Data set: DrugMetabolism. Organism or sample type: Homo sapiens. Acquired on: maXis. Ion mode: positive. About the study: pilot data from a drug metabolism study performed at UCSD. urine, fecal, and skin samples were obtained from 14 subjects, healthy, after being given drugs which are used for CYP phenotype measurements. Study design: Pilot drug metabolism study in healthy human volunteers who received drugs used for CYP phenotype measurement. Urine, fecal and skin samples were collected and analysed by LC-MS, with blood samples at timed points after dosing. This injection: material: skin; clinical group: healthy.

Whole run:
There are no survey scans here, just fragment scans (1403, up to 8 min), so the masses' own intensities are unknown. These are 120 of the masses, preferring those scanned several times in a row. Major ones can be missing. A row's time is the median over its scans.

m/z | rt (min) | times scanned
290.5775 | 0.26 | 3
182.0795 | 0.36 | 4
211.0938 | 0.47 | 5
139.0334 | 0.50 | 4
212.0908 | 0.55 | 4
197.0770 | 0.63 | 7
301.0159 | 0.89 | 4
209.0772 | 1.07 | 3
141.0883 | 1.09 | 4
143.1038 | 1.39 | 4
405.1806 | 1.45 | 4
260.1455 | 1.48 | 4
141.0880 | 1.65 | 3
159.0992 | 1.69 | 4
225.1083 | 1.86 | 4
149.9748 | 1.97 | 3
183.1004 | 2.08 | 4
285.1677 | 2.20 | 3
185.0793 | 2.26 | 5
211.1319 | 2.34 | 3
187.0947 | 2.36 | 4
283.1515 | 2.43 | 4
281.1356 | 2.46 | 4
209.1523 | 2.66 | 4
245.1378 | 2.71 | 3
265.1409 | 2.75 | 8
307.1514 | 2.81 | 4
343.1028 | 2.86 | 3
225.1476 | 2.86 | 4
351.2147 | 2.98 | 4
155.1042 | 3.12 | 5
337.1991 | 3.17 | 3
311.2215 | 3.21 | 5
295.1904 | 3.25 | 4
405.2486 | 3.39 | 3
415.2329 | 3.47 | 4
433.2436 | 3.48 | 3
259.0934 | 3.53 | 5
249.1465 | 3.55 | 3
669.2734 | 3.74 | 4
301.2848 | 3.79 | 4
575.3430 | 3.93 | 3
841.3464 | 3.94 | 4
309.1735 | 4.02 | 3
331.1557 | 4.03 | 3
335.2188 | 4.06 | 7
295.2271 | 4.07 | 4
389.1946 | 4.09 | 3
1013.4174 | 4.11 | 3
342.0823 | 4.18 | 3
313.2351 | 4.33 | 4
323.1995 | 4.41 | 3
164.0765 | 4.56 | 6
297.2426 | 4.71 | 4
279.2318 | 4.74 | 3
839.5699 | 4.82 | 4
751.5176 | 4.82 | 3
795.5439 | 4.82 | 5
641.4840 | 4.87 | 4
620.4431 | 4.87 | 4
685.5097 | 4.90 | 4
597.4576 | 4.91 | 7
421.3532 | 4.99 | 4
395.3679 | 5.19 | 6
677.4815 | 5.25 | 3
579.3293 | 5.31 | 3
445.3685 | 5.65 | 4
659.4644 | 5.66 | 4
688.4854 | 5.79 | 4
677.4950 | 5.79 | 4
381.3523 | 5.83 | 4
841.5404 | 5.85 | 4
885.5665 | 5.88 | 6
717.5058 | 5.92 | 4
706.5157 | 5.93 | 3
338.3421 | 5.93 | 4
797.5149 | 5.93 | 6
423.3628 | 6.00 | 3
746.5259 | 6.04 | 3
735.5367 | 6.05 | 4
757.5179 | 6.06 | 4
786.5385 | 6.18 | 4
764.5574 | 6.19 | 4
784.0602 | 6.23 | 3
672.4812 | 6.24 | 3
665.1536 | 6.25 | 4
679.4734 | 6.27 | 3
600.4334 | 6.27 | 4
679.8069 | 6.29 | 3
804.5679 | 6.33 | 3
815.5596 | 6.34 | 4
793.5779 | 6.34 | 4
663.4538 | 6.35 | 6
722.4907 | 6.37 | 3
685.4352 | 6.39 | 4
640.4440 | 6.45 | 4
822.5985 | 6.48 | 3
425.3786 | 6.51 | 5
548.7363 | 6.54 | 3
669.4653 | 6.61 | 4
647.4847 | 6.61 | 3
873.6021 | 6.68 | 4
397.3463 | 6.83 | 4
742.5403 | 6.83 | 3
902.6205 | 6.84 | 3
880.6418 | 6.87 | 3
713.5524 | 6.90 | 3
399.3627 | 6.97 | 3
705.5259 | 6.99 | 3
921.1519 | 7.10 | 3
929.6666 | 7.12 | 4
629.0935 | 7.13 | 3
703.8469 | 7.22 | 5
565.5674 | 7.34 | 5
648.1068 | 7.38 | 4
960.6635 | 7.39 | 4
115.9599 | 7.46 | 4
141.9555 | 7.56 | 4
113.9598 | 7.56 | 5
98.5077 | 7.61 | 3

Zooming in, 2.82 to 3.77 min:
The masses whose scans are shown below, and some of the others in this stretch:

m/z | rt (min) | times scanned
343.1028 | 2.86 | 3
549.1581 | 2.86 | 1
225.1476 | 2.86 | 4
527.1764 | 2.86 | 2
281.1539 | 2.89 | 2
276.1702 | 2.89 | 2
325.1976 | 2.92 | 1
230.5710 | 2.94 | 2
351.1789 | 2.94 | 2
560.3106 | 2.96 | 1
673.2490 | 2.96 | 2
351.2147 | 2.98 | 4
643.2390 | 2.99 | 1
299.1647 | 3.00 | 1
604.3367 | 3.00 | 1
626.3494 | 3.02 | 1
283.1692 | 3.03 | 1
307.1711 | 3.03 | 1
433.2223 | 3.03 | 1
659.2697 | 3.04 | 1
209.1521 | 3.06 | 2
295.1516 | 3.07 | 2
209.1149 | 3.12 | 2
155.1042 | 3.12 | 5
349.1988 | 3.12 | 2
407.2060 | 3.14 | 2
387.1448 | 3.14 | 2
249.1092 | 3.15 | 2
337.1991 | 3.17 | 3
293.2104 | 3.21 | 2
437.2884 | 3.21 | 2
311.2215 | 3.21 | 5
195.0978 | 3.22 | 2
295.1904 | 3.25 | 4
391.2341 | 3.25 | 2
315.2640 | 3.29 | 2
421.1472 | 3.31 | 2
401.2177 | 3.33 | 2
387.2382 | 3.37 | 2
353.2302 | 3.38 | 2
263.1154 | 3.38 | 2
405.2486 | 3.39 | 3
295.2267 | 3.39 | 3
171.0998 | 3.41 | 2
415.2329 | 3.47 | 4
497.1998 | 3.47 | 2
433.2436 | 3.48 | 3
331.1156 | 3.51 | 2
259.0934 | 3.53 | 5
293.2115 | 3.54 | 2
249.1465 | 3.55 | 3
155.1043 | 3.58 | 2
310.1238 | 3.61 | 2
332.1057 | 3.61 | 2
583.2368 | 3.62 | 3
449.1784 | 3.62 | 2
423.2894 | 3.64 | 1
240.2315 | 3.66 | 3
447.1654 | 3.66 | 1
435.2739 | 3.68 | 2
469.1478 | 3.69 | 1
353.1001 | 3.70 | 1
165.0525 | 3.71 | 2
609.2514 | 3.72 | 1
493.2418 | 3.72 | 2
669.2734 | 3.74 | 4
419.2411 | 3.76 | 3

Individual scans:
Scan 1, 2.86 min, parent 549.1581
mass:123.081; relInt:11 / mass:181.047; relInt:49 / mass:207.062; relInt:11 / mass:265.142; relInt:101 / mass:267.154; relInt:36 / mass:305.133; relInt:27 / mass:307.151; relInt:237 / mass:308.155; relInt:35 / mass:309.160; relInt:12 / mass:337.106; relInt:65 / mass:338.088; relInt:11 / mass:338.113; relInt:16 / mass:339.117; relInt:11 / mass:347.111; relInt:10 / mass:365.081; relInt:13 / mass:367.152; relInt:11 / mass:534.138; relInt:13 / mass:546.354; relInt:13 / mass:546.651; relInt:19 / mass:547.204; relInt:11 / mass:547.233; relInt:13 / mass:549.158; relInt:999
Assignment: Tentative composition C24H30NaO13+. This ion alone may not settle the call. Estimated probability 0.70.
Peaks:
123.081: C8H11O+
207.062: C9H12NaO4+
267.154: C13H24NaO4+
305.133: C15H22NaO5+
339.117: C18H20NaO5+
549.158: C24H30NaO13+ (precursor)

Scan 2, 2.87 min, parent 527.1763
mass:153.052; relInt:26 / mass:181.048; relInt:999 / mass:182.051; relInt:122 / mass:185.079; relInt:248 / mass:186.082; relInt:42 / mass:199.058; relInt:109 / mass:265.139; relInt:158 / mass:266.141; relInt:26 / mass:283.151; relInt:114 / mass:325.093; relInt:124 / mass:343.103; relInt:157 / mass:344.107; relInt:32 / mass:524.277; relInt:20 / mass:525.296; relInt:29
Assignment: [M+H]+ of C24H30O13; a weak lead is COc1cc(C(=O)OCC2OC(Oc3cc(OC)c(OC)c(OC)c3)C(O)C(O)C2O)cc(OC)c1O or something close to it. Estimated probability 0.53.
Structure candidates for C24H30O13 [M+H]+, most likely first:
COc1cc(C(=O)OCC2OC(Oc3cc(OC)c(OC)c(OC)c3)C(O)C(O)C2O)cc(OC)c1O 0.12
COc1cc(OC)c(OC2OC(COC(=O)c3cc(OC)c(O)c(OC)c3)C(O)C(O)C2O)c(OC)c1 (in silico) 0.04
none of these 0.84
Peaks:
181.048: C9H9O4+
185.079: C9H13O4+
199.058: C9H11O5+
283.151: C15H23O5+
325.093: C15H17O8+
343.103: C15H19O9+

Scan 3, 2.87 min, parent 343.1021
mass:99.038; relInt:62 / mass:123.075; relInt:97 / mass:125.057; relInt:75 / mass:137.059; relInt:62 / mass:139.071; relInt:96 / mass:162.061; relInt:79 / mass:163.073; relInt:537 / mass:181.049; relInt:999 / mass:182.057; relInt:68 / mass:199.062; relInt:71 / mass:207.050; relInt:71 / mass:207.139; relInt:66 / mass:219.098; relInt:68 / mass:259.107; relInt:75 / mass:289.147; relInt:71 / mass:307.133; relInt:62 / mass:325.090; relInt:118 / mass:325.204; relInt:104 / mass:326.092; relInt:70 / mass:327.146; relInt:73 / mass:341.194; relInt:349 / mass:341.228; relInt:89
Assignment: Tentative composition C15H19O9+. Estimated probability 0.56.
Peaks:
137.059: C8H9O2+
163.073: C10H11O2+
181.049: C9H9O4+
207.050: C7H11O7+
325.090: C15H17O8+ loss of H2O

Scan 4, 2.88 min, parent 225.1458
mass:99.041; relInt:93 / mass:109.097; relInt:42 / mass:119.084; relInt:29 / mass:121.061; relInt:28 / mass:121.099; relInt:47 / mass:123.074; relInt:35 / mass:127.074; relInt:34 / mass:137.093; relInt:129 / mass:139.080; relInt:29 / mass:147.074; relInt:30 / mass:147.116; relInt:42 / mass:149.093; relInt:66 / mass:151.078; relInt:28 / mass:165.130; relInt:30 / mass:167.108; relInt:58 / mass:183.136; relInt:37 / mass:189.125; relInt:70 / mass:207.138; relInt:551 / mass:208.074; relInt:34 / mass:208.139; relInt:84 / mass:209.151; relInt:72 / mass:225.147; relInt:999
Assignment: C13H21O3+; most likely C13H20O3 as [M+H]+. No structure assigned. This scan alone may not settle the call. Estimated probability 0.88.
Peaks:
119.084: C9H11+
121.099: C9H13+
127.074: C7H11O2+ loss of C6H10O
147.116: C11H15+ loss of C2H6O3
183.136: C11H19O2+ loss of C2H2O
189.125: C13H17O+ loss of 2 H2O
207.138: C13H19O2+ loss of H2O
225.147: C13H21O3+ (precursor)

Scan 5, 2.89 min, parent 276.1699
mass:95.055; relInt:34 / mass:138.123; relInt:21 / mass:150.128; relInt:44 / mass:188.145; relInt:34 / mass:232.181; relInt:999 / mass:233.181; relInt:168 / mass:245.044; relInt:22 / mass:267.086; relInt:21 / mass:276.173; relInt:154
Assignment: The ion is C15H22N3O2+. This scan alone may not settle the call. Estimated probability 0.93.
Structure candidates for C15H21N3O2 [M+H]+, most likely first:
CCCCCc1cccn1C(Cc1cnc[nH]1)C(=O)O (in silico) 0.10
none of these 0.90
Peaks:
150.128: C10H16N+
232.181: C14H22N3+ loss of CO2

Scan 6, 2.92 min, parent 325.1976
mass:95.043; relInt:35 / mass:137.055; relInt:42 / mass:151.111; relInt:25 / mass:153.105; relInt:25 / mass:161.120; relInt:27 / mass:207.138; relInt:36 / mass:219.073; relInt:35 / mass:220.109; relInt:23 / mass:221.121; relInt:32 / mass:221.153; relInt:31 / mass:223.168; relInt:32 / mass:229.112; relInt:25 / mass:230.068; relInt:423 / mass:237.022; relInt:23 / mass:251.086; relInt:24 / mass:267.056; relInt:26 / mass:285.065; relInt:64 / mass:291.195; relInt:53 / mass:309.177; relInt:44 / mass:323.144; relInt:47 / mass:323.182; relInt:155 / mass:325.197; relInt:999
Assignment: Tentative composition C16H30NaO5+. This scan alone may not settle the call.

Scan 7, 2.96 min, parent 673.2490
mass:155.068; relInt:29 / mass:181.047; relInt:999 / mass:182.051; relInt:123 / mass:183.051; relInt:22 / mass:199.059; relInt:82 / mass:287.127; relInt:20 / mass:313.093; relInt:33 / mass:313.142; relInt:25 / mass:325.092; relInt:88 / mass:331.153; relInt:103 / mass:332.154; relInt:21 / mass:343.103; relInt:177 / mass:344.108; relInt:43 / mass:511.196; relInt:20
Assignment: Tentative composition C34H41O14+. Estimated probability 0.88.
Peaks:
181.047: C9H9O4+
199.059: C9H11O5+
325.092: C15H17O8+
331.153: C19H23O5+
343.103: C15H19O9+

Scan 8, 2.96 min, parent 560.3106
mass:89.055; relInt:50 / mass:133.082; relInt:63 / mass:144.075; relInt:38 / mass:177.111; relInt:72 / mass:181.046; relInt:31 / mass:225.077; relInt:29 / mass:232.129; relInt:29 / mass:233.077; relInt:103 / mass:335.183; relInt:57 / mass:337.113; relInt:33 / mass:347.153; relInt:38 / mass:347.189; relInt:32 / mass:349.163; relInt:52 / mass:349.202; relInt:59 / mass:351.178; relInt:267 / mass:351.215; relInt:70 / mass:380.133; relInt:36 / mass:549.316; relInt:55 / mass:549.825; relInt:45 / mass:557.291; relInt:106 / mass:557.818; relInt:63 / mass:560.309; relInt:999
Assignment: Tentative composition C27H46NO11+. This scan alone may not settle the call. Estimated probability 0.68.
Structure candidates for C27H42O11 [M+NH4]+, most likely first:
Cortolone-3-glucuronide, CC12CC(OC3OC(C(=O)O)C(O)C(O)C3O)CCC1CCC1C2C(=O)CC2(C)C1CCC2(O)C(O)CO 0.28
CC12CCC(OC3OC(C(=O)O)C(O)C(O)C3O)CC1CCC1C2C(=O)CC2(C)C1CCC2(O)C(O)CO 0.11
none of these 0.61
Peaks:
177.111: C8H17O4+
335.183: C19H27O5+
337.113: C13H21O10+
347.153: C12H27O11+
349.202: C20H29O5+
351.178: C19H27O6+
351.215: C20H31O5+
560.309: C27H46NO11+ (precursor)

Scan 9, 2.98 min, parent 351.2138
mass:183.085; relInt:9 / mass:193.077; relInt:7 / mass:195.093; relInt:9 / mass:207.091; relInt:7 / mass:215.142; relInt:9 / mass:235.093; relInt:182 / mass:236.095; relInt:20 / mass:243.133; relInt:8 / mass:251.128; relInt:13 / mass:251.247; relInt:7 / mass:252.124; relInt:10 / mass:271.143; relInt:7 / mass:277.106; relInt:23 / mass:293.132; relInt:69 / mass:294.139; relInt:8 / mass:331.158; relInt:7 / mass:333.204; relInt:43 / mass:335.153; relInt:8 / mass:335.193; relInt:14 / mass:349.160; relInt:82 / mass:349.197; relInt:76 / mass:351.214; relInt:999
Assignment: Tentative composition C20H31O5+. This scan alone may not settle the call.

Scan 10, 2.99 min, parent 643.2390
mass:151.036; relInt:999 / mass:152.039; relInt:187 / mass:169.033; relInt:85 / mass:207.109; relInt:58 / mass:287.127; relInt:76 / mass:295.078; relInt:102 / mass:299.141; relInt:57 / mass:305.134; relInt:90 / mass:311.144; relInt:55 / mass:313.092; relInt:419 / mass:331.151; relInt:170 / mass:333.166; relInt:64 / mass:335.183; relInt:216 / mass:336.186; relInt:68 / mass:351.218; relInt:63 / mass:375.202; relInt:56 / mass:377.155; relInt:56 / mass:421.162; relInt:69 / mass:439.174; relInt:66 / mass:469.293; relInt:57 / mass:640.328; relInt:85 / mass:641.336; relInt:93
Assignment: Tentative composition C33H39O13+. Some main peaks are unassigned, so the spectrum may be mixed.

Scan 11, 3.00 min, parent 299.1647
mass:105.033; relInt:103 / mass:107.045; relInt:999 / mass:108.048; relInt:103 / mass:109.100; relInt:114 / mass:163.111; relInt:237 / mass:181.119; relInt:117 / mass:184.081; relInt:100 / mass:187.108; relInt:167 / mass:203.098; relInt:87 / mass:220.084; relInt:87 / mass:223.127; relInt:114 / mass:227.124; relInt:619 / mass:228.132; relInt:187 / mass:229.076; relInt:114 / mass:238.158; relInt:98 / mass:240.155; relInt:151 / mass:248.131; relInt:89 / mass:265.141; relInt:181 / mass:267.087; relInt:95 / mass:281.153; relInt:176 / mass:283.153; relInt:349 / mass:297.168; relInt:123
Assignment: The ion is C19H23O3+. This scan alone may not settle the call. Some main peaks are unassigned, so the spectrum may be mixed.

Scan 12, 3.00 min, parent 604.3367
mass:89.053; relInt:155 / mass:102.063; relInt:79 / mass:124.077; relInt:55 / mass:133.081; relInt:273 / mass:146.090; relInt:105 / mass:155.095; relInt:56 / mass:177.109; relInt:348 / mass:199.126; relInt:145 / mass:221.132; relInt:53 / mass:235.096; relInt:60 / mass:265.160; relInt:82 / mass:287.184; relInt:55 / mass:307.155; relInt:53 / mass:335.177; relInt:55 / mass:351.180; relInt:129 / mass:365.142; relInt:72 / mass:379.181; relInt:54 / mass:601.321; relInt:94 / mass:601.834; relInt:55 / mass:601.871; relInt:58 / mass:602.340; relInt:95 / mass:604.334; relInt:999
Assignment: Small ions: 146.090 C5H12N3O2+, 124.077 C7H10NO+.

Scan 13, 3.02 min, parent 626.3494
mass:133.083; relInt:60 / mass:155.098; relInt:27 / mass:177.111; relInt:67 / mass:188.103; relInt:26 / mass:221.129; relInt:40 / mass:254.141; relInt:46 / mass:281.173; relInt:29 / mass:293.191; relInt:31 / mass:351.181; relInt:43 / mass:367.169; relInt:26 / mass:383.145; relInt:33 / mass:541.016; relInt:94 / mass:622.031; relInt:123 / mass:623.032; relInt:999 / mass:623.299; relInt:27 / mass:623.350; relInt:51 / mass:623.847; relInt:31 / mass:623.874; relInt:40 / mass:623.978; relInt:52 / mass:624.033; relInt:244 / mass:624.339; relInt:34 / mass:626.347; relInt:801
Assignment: Tentative composition C32H52NO11+. This scan alone may not settle the call. Some main peaks are unassigned, so the spectrum may be mixed.

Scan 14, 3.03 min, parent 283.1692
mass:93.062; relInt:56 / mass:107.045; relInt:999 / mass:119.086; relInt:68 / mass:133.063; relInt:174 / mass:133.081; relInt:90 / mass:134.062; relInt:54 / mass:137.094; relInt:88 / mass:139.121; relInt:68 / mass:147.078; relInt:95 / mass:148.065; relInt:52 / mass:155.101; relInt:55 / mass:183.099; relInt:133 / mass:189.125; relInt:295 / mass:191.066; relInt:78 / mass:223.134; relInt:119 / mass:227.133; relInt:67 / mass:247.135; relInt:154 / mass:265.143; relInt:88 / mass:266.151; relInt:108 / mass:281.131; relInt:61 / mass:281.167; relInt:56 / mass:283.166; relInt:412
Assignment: Tentative composition C19H23O2+. This scan alone may not settle the call. Some main peaks are unassigned, so the spectrum may be mixed.

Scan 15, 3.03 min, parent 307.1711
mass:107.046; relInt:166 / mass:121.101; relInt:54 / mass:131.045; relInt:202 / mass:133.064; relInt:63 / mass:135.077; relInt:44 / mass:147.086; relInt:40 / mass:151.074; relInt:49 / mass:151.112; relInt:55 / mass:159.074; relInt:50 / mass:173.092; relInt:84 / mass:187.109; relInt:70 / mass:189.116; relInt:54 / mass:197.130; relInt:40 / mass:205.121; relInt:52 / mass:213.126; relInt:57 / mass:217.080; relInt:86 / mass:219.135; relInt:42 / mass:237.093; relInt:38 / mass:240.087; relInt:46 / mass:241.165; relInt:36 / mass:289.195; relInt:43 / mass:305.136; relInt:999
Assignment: The ion is C21H23O2+. This scan alone may not settle the call. Some main peaks are unassigned, so the spectrum may be mixed.

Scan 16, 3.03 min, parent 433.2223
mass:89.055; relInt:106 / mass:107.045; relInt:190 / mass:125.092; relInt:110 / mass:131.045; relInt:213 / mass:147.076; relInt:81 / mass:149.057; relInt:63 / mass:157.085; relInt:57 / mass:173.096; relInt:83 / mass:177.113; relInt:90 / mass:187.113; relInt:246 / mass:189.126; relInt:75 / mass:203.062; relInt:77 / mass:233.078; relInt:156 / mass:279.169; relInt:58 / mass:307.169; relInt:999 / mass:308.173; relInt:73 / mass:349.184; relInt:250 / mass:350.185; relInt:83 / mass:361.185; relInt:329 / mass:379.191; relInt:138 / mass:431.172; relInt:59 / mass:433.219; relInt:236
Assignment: C24H33O7+; most likely C24H32O7 as [M+H]+. No structure assigned. This scan alone may not settle the call. Estimated probability 0.93.
Peaks:
157.085: C8H13O3+
173.096: C12H13O+
187.113: C13H15O+
189.126: C13H17O+
233.078: C13H13O4+
307.169: C21H23O2+
379.191: C24H27O4+ loss of 3 H2O
433.219: C24H33O7+ (precursor)

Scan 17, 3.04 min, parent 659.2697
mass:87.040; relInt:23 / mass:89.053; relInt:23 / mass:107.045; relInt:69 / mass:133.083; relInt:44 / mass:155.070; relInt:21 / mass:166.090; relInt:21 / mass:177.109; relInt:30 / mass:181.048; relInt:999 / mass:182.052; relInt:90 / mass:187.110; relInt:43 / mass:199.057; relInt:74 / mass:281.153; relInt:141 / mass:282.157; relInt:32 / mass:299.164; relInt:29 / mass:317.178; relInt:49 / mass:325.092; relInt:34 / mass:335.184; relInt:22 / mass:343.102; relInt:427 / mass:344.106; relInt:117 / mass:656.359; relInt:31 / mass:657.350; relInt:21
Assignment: C34H43O13+; most likely C34H42O13 as [M+H]+. No structure assigned. This scan alone may not settle the call. Estimated probability 0.84.
Structure candidates for C34H42O13 [M+H]+, most likely first:
COc1cc(C(=O)OCC2OC(OC(CCc3ccc(O)cc3)CC(O)CCc3ccc(O)cc3)C(O)C(O)C2O)cc(OC)c1O (in silico) 0.14
none of these 0.86
Peaks:
181.048: C9H9O4+
187.110: C13H15O+
281.153: C19H21O2+
343.102: C15H19O9+

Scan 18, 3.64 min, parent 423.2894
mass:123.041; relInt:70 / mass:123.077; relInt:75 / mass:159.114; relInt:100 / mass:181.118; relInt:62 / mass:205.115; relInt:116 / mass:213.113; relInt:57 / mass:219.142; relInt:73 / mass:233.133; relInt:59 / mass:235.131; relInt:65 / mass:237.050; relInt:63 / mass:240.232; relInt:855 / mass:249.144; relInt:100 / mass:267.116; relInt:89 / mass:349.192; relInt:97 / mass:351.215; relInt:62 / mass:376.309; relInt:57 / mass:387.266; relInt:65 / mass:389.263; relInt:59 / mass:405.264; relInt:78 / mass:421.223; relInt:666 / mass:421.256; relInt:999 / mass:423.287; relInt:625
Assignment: The ion is C20H43N2O5S+. This scan alone may not settle the call.

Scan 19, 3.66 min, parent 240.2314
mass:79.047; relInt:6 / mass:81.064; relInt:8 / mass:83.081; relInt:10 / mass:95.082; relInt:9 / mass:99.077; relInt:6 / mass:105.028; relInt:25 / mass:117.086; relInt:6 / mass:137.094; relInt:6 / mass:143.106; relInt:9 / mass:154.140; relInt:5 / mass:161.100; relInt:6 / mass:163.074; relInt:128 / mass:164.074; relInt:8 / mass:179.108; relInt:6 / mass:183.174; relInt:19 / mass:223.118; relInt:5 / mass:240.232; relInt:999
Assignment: The ion is C15H30NO+. Possibly formed in the source.

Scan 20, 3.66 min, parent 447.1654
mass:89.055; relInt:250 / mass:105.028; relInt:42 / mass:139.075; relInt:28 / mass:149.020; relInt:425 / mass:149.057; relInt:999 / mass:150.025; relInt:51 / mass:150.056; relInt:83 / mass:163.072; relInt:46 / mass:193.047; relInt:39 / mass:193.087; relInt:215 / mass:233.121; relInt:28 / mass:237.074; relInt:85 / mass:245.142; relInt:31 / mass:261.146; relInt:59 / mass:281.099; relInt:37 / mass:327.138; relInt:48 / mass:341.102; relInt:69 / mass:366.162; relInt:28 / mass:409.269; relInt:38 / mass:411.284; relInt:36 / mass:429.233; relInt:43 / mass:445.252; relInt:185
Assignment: C23H27O9+; most likely C23H26O9 as [M+H]+. No structure assigned. This scan alone may not settle the call. Estimated probability 0.75.
Structure candidates for C23H26O9 [M+H]+, most likely first:
O=C(OCCOCCOC(=O)c1ccccc1C(=O)OCCOCCO)c1ccccc1 (in silico) 0.12
none of these 0.88
Peaks:
149.057: C9H9O2+
193.087: C11H13O3+
237.074: C12H13O5+
261.146: C16H21O3+
341.102: C19H17O6+

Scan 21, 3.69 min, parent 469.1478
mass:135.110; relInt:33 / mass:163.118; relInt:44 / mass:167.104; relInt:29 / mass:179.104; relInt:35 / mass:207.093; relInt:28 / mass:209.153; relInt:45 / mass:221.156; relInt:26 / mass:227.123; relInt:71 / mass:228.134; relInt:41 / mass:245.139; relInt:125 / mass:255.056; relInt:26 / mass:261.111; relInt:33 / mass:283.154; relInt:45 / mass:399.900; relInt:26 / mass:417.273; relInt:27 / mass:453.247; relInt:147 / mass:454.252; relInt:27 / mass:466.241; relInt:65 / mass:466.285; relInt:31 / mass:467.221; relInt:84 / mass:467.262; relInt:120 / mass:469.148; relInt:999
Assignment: Comes out with scan 20, and together they fit one molecule, C23H26O9, as [M+H]+ there and [M+Na]+ here. So this ion is probably C23H26NaO9+.

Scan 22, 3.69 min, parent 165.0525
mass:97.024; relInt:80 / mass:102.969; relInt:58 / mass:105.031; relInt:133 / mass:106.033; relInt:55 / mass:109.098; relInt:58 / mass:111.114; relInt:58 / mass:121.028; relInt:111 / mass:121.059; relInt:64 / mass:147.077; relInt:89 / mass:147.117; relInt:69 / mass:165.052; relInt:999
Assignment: Tentative composition C7H10NaO3+. This scan alone may not settle the call.

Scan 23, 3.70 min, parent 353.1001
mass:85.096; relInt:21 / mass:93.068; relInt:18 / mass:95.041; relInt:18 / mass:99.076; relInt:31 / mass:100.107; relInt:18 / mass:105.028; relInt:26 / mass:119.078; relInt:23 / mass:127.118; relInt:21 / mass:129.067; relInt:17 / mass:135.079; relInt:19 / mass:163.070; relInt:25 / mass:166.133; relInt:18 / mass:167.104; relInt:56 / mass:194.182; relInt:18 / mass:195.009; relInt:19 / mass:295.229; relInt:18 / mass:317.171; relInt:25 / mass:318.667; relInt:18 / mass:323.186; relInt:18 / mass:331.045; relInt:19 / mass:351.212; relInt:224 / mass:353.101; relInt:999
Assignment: The ion is C18H18NaO6+. This ion alone may not settle the call.

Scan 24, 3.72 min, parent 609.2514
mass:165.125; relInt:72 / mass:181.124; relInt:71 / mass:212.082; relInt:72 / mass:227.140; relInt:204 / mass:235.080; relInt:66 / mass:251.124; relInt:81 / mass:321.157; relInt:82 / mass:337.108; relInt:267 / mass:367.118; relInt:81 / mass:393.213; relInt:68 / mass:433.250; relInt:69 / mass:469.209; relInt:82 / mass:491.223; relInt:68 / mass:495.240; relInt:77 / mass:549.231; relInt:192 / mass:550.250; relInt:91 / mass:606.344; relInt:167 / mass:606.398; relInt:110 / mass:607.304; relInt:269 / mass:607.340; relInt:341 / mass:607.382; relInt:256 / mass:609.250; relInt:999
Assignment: Tentative composition C28H42NaO13+. This scan alone may not settle the call. Estimated probability 0.79.
Peaks:
251.124: C12H20NaO4+
433.250: C23H38NaO6+
469.209: C23H33O10+
609.250: C28H42NaO13+ (precursor)

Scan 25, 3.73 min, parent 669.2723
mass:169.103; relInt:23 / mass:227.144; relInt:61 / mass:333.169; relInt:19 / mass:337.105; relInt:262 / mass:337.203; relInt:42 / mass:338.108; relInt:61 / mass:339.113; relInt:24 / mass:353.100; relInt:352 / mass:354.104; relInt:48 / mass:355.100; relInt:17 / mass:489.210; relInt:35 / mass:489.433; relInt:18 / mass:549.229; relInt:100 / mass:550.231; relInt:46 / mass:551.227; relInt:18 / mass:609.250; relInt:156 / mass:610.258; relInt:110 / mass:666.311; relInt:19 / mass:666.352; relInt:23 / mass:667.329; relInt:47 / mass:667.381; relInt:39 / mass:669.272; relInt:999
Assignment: Tentative formulas, best first: C39H41O10+ 0.09. Mass differences fit C2H4O2 to 609.250.

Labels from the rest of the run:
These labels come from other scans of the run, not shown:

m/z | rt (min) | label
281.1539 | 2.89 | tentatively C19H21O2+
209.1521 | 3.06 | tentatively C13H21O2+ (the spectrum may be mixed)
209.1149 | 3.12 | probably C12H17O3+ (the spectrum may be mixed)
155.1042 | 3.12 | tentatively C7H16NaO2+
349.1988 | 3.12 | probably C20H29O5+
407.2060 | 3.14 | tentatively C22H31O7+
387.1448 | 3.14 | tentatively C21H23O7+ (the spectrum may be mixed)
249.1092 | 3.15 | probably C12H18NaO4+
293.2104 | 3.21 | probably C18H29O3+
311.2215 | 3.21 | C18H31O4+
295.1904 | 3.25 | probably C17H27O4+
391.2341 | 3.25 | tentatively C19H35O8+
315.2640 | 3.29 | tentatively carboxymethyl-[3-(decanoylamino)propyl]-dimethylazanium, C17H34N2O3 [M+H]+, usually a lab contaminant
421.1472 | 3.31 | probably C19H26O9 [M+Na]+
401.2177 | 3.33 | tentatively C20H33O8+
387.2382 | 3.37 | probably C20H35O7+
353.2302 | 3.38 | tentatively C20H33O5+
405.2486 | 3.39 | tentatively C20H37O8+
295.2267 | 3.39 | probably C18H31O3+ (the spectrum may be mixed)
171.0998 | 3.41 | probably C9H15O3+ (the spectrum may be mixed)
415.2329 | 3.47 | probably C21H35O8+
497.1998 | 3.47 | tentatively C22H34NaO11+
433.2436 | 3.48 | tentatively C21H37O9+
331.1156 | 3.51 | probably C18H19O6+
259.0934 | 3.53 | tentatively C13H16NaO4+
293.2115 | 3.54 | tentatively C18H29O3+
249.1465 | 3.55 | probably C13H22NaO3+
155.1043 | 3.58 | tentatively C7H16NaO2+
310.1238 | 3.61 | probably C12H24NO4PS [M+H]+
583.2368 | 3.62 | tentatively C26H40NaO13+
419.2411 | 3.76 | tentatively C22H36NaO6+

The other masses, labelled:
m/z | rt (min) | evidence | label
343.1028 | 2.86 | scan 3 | tentatively C15H19O9+
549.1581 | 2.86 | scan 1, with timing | probably [M+Na]+ of the molecule that gives 527.1764 (C24H30O13)
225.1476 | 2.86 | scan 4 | probably C13H20O3 [M+H]+
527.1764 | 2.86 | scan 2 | tentatively COc1cc(C(=O)OCC2OC(Oc3cc(OC)c(OC)c(OC)c3)C(O)C(O)C2O)cc(OC)c1O or an isomer, C24H30O13 [M+H]+
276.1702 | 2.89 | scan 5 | probably C15H22N3O2+
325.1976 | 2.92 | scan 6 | tentatively C16H30NaO5+
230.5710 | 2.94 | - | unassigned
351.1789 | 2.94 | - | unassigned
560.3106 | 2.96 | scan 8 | tentatively C27H46NO11+
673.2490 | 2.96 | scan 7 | tentatively C34H41O14+
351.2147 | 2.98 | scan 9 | tentatively C20H31O5+
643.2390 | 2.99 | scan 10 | tentatively C33H39O13+ (the spectrum may be mixed)
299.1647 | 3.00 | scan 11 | probably C19H23O3+ (the spectrum may be mixed)
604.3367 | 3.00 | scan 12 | unassigned
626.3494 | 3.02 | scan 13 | tentatively C32H52NO11+ (the spectrum may be mixed)
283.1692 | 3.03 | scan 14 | tentatively C19H23O2+ (the spectrum may be mixed)
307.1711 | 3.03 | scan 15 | probably C21H23O2+ (the spectrum may be mixed)
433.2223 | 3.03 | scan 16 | probably C24H32O7 [M+H]+
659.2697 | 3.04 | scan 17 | probably C34H42O13 [M+H]+
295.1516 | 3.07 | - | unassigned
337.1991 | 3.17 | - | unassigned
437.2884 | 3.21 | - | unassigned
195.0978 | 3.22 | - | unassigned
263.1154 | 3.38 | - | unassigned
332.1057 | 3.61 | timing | probably [M+Na]+ of the molecule that gives 310.1238 (C12H24NO4PS)
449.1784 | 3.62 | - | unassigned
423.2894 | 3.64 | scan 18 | probably C20H43N2O5S+
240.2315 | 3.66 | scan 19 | probably C15H30NO+
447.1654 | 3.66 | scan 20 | probably C23H26O9 [M+H]+
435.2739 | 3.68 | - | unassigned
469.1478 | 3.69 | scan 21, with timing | probably [M+Na]+ of the molecule that gives 447.1654 (C23H26O9)
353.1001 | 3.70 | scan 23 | probably C18H18NaO6+
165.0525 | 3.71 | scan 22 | tentatively C7H10NaO3+
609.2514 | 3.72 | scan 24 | tentatively C28H42NaO13+
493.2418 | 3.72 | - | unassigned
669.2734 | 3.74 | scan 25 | unassigned

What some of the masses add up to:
- At 2.86 min, 2 masses probably come from one molecule, tentatively COc1cc(C(=O)OCC2OC(Oc3cc(OC)c(OC)c(OC)c3)C(O)C(O)C2O)cc(OC)c1O or an isomer (C24H30O13): 527.1764 [M+H]+ and 549.1581 [M+Na]+.
- At 3.61 min, 2 masses probably come from one molecule, C12H24NO4PS: 310.1238 [M+H]+ and 332.1057 [M+Na]+.
- At 3.66 min, 2 masses probably come from one molecule, C23H26O9: 447.1654 [M+H]+ and 469.1478 [M+Na]+.